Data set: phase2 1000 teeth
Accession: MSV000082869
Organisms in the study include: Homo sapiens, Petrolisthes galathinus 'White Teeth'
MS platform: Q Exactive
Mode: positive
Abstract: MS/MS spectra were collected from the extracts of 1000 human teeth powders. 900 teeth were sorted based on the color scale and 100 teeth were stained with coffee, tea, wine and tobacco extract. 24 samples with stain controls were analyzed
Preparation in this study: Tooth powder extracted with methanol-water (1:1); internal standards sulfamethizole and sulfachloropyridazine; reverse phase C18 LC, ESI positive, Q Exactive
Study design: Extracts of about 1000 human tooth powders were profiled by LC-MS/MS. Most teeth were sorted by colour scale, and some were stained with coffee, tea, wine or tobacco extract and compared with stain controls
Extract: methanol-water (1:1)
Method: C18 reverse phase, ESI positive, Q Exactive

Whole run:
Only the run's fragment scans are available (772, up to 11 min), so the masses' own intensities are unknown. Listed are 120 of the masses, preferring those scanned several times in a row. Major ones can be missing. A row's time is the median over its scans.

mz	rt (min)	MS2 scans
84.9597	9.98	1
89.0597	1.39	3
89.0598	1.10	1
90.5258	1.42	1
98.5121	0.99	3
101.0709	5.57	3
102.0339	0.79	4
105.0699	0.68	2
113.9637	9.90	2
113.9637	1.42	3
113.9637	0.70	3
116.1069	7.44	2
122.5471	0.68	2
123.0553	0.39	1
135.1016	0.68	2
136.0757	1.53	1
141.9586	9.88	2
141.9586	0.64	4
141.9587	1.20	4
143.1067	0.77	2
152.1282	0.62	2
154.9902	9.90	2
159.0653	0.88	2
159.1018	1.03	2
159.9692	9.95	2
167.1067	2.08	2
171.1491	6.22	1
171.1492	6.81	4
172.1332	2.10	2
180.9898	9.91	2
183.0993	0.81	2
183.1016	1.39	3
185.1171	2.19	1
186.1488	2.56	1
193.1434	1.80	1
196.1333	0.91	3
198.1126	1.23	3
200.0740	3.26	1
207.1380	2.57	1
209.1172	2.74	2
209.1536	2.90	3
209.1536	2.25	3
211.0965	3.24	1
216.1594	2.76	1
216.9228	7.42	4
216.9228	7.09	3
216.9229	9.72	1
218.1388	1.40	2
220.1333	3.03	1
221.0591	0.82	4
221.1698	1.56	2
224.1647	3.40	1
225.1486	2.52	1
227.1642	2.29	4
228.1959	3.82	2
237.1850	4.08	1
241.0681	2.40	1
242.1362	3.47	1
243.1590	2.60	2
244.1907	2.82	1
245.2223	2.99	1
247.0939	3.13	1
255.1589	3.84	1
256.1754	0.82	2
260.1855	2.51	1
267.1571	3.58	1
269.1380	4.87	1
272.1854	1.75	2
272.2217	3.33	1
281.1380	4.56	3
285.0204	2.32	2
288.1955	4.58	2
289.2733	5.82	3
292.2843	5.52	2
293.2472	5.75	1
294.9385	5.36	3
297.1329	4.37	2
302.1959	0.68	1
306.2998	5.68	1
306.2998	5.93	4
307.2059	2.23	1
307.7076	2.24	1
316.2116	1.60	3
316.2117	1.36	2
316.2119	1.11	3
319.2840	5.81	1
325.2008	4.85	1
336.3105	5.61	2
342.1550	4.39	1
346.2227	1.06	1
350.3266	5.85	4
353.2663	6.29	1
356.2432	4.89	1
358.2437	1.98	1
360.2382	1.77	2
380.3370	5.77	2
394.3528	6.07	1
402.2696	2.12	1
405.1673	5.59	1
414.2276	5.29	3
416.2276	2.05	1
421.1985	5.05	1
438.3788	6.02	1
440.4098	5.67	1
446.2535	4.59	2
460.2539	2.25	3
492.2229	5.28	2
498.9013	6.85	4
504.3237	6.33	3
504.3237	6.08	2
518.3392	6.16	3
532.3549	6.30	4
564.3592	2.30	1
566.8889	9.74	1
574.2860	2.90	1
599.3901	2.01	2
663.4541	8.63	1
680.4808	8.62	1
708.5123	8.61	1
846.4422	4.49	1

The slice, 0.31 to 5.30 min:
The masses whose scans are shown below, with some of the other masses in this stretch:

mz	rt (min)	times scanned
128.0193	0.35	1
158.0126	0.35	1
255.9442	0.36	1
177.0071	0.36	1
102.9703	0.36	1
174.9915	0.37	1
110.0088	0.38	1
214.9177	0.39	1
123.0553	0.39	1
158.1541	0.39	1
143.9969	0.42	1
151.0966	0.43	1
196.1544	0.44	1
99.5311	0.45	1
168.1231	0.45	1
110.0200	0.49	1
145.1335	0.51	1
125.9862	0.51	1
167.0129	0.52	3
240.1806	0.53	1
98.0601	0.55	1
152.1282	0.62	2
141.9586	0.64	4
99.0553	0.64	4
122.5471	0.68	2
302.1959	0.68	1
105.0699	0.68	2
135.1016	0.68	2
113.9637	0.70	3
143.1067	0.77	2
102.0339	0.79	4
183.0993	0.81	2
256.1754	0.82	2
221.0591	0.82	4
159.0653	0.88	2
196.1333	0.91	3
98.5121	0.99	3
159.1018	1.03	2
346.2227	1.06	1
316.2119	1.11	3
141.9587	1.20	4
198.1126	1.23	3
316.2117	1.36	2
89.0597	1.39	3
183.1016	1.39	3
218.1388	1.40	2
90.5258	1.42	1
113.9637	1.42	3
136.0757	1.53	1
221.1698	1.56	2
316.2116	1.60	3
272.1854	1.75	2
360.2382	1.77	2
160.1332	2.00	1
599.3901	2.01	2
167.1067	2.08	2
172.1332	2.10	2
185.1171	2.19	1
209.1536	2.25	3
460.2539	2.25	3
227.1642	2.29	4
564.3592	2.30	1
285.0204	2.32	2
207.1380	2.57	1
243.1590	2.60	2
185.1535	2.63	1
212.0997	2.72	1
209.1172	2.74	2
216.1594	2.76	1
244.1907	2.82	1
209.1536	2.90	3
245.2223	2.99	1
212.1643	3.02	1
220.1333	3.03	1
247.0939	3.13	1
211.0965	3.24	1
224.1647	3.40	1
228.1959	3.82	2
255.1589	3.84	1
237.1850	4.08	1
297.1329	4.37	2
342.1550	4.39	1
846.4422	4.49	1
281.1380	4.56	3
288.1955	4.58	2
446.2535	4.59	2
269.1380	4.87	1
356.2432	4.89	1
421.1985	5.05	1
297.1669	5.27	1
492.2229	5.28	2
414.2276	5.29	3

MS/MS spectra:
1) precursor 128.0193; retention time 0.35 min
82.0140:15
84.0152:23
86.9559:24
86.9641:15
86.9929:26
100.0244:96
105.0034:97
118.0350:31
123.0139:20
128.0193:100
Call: Probably not a sample metabolite as such: magnesium adduct ion, MgC3H6NO3+.

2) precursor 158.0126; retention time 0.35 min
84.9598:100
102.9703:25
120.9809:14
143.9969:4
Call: Probably not a sample metabolite as such: calcium adduct ion, CaC4H8NO3+.

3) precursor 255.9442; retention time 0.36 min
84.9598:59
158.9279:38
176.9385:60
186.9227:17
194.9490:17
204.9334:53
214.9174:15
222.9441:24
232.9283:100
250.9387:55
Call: Likely inorganic or metal-containing ion.

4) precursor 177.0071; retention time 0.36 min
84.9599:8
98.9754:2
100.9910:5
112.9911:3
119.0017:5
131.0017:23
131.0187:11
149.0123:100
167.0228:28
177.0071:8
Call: Likely metal adduct ion.

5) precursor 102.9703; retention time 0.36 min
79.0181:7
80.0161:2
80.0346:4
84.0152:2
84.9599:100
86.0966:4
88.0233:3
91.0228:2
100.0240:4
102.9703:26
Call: Neutral losses: H2O to 84.9599. Formula: undetermined. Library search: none.

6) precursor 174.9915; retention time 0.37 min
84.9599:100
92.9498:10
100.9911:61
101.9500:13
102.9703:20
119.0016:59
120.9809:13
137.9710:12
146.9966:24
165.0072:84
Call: Probably not a sample metabolite as such: calcium adduct ion, CaC4H7O5+.

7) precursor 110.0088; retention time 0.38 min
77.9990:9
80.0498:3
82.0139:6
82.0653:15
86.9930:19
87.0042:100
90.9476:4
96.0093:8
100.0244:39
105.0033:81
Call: Probably not a sample metabolite as such: magnesium adduct ion, MgC3H4NO2+.

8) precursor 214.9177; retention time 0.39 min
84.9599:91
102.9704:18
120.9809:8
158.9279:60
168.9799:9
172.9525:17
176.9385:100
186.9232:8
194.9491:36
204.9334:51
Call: Likely inorganic or metal-containing ion.

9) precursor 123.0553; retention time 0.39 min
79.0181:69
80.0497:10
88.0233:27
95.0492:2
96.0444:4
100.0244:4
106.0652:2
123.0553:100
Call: Likely Nicotinamide, NC(=O)c1cccnc1 (C6H6N2O, [M+H]+). Class: Pyridines and derivatives.
Peak assignments: 79.0181 = C5H3O+ (CH4N2 lost); 80.0497 = C5H6N+ (HNCO lost); 96.0444 = C5H6NO+ (HCN lost); 123.0553 = precursor
Ranked candidates for C6H6N2O [M+H]+: Nicotinamide, NC(=O)c1cccnc1 71%; something else 29%

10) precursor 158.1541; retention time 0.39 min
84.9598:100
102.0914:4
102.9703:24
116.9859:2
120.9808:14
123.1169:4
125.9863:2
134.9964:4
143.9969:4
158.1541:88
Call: Best ion formula, uncertain: C9H20NO+. Some main peaks are unassigned, so the spectrum may be mixed.

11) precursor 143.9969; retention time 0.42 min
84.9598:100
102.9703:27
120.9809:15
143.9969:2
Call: Probably not a sample metabolite as such: calcium adduct ion, CaC4H5N2Na+.

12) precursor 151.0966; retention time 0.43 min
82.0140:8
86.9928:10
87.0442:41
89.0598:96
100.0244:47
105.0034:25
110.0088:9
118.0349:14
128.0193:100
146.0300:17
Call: Ion formula C6H15O4+; adduct and structure open. Some main peaks are unassigned, so the spectrum may be mixed.

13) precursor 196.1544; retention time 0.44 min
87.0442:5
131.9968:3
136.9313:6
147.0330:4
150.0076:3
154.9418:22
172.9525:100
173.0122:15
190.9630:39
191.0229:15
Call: Best ion formula, uncertain: C8H22NO4+. Another ion of the same compound would help confirm this. Some main peaks are unassigned, so the spectrum may be mixed.

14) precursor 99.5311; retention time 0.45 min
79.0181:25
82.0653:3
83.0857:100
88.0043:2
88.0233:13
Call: Formula: undetermined. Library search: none.

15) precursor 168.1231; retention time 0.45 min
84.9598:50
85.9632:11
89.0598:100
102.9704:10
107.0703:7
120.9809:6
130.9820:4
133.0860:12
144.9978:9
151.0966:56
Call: [M+NH4]+ of C6H14O4; best candidate, uncertain: Triethylene glycol, OCCOCCOCCO. Class: Organooxygen compounds.
Peak assignments: 89.0598 = C4H9O2+; 107.0703 = C4H11O3+ (C2H7NO lost); 133.0860 = C6H13O3+ (H2O + NH3 lost); 151.0966 = C6H15O4+ (NH3 lost)
Ranked candidates for C6H14O4 [M+NH4]+: Triethylene glycol, OCCOCCOCCO 64%; something else 36%

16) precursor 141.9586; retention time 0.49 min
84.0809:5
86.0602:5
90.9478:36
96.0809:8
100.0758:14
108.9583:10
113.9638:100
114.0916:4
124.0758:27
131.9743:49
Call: Probably not a sample metabolite as such: iron adduct ion, FeC3H4NO2+.

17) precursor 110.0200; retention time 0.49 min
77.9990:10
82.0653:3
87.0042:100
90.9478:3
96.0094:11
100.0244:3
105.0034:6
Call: Likely inorganic or metal-containing ion.

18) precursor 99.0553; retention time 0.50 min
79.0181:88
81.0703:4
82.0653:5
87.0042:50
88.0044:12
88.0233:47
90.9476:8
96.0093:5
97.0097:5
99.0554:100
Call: Formula: undetermined. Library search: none.

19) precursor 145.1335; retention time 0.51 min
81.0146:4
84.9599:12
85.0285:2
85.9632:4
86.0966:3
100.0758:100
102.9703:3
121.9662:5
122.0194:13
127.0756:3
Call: Ion C7H17N2O+, likely [M+H]+ of C7H16N2O; structure open.
Peak assignments: 100.0758 = C5H10NO+ (C2H7N lost)

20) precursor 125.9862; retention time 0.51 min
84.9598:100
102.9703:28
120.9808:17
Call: Probably not a sample metabolite as such: calcium adduct ion, CaC3H4NO2+.

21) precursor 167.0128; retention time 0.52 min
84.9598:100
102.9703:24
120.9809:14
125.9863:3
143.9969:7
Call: Likely inorganic or metal-containing ion.

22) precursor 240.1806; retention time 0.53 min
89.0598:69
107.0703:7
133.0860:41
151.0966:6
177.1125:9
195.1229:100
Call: Tentatively 3,6,9,12-Tetraoxatetradecan-1-ol, CCOCCOCCOCCOCCO or a related isomer (C10H22O5, [M+NH4]+). Class: Organooxygen compounds.
Peak assignments: 89.0598 = C4H9O2+; 107.0703 = C4H11O3+ (C6H15NO2 lost); 151.0966 = C6H15O4+ (C4H11NO lost); 177.1125 = C8H17O4+; 195.1229 = C8H19O5+ (C2H7N lost)
Ranked candidates for C10H22O5 [M+NH4]+: 3,6,9,12-Tetraoxatetradecan-1-ol, CCOCCOCCOCCOCCO 43%; something else 57%

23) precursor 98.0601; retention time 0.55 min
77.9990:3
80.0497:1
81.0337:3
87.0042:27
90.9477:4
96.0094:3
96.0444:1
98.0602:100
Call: Ion formula C5H8NO+; adduct and structure open.

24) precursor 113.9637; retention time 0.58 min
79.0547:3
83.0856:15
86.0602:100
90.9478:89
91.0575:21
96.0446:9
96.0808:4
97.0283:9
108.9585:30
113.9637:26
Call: Formula: undetermined. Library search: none.

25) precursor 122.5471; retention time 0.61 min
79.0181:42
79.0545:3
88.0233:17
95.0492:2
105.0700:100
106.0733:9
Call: Formula: undetermined. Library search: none.

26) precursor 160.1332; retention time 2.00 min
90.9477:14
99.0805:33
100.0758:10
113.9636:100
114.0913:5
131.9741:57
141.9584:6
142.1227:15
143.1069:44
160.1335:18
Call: Best ion formula, uncertain: C8H18NO2+. Another ion of the same compound would help confirm this. Some main peaks are unassigned, so the spectrum may be mixed.

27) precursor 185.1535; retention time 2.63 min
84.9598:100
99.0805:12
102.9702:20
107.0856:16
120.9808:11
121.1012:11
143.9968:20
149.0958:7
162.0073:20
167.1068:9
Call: Ion C11H21O2+, likely [M+H]+ of C11H20O2; structure open. Some main peaks are unassigned, so the spectrum may be mixed.

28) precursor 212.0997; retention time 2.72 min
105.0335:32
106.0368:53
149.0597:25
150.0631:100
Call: Ion formula C11H15O4+; adduct and structure open. What was isolated is the M+1 isotope of that ion.

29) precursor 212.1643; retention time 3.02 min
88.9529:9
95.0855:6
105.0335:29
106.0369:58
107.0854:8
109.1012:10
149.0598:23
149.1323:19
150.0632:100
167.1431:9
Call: Best ion formula, uncertain: C12H22NO2+. Some main peaks are unassigned, so the spectrum may be mixed.

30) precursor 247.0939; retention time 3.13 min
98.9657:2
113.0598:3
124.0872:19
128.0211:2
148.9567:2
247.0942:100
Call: Best ion formula, uncertain: C12H16NaO4+.

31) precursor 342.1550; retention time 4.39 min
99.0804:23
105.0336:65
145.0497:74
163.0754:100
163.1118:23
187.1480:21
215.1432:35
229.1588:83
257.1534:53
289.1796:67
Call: Low-mass fragments fit 163.1118 C11H15O+, 99.0804 C6H11O+. Formula: undetermined. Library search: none.

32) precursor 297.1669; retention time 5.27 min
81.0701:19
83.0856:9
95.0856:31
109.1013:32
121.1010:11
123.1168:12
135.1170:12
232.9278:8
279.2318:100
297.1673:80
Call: Best ion formula, uncertain: C14H26NaO5+. The call may need more than this one scan.
Peak assignments: 81.0701 = C6H9+; 83.0856 = C6H11+; 95.0856 = C7H11+; 109.1013 = C8H13+ (C6H13NaO5 lost); 121.1010 = C9H13+; 123.1168 = C9H15+ (C5H11NaO5 lost); 135.1170 = C10H15+; 297.1673 = precursor

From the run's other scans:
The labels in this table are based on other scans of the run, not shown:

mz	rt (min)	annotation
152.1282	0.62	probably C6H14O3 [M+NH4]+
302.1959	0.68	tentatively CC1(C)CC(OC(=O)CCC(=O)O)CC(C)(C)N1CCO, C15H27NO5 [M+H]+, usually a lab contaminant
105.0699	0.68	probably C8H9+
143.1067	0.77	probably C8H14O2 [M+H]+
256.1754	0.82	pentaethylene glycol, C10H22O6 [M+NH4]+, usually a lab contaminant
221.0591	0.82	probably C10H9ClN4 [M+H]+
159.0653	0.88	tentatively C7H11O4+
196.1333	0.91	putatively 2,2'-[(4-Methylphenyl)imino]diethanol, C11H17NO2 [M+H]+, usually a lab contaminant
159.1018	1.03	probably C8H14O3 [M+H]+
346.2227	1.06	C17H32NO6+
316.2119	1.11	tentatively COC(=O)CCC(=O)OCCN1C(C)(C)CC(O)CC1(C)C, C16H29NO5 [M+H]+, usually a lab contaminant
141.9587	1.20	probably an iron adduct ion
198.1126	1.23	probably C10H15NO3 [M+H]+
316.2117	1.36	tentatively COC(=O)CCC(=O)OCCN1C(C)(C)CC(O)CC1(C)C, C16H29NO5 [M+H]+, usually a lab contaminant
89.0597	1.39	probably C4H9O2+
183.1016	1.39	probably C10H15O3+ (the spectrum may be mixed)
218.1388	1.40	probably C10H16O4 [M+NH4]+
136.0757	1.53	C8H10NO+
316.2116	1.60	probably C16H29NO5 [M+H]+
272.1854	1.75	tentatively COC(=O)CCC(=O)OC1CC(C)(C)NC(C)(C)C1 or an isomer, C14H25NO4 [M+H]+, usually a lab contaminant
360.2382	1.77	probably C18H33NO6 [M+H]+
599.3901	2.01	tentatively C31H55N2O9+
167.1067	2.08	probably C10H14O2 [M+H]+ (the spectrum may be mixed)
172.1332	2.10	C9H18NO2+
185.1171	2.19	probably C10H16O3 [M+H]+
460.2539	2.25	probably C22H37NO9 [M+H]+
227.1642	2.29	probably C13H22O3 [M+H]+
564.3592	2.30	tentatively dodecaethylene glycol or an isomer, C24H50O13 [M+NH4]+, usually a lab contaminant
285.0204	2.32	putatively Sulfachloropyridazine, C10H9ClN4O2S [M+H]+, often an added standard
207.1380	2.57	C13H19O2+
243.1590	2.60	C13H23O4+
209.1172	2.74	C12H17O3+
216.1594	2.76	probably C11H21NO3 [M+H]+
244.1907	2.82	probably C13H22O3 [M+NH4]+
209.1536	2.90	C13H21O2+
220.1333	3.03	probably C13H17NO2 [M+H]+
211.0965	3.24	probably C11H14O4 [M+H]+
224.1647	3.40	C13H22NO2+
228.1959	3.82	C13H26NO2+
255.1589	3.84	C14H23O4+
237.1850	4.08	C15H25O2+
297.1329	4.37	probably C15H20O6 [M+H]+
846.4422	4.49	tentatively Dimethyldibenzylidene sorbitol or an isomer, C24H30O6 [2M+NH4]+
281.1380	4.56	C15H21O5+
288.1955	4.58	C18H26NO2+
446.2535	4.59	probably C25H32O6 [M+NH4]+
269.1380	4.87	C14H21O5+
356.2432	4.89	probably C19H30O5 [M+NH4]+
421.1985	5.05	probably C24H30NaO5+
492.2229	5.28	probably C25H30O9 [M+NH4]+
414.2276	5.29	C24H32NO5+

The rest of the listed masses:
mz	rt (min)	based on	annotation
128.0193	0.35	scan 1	probably a magnesium adduct ion
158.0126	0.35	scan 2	probably a calcium adduct ion
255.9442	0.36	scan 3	probably an inorganic or metal-containing ion
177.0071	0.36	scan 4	probably a metal adduct ion
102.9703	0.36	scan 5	not assigned
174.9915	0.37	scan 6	probably a calcium adduct ion
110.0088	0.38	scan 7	probably a magnesium adduct ion
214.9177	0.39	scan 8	probably an inorganic or metal-containing ion
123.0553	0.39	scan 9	likely Nicotinamide, C6H6N2O [M+H]+
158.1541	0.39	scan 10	tentatively C9H20NO+ (the spectrum may be mixed)
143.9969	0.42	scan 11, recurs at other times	probably a calcium adduct ion (perhaps background, or a peak's tail)
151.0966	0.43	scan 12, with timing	probably [M+H]+ of the molecule that gives 168.1231 (tentatively Triethylene glycol), usually a lab contaminant
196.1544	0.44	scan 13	tentatively C8H22NO4+ (the spectrum may be mixed)
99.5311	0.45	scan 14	not assigned
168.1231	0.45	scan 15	tentatively Triethylene glycol, C6H14O4 [M+NH4]+, usually a lab contaminant
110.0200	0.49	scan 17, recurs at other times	probably an inorganic or metal-containing ion (perhaps background, or a peak's tail)
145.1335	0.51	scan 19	probably C7H16N2O [M+H]+
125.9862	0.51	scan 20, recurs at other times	probably a calcium adduct ion (perhaps background, or a peak's tail)
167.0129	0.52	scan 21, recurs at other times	probably an inorganic or metal-containing ion (perhaps background, or a peak's tail)
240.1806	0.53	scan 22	tentatively 3,6,9,12-Tetraoxatetradecan-1-ol or an isomer, C10H22O5 [M+NH4]+, usually a lab contaminant
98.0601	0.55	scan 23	probably C5H8NO+
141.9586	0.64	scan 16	probably an iron adduct ion
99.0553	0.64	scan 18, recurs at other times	not assigned (perhaps background, or a peak's tail)
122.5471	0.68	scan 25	not assigned
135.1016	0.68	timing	probably [M+H]+ of the molecule that gives 152.1282 (C6H14O3)
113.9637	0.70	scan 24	not assigned
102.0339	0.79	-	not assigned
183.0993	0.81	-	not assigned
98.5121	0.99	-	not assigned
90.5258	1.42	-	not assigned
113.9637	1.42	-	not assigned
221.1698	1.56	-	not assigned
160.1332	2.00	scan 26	tentatively C8H18NO2+ (the spectrum may be mixed)
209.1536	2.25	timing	probably [M+H-H2O]+ of the molecule that gives 227.1642 (C13H22O3)
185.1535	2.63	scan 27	probably C11H20O2 [M+H]+ (the spectrum may be mixed)
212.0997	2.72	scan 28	perhaps an isotope peak of C11H15O4+
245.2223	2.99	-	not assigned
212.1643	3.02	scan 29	tentatively C12H22NO2+ (the spectrum may be mixed)
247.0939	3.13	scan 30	tentatively C12H16NaO4+
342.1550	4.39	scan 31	not assigned
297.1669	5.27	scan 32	tentatively C14H26NaO5+

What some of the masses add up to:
- At 0.45 min, 2 masses probably come from one molecule, tentatively Triethylene glycol (C6H14O4), usually a lab contaminant: 168.1231 [M+NH4]+ and 151.0966 [M+H]+.
- At 0.62 min, 2 masses probably come from one molecule, C6H14O3: 152.1282 [M+NH4]+ and 135.1016 [M+H]+.
- At 2.29 min, 2 masses probably come from one molecule, C13H22O3: 227.1642 [M+H]+ and 209.1536 [M+H-H2O]+.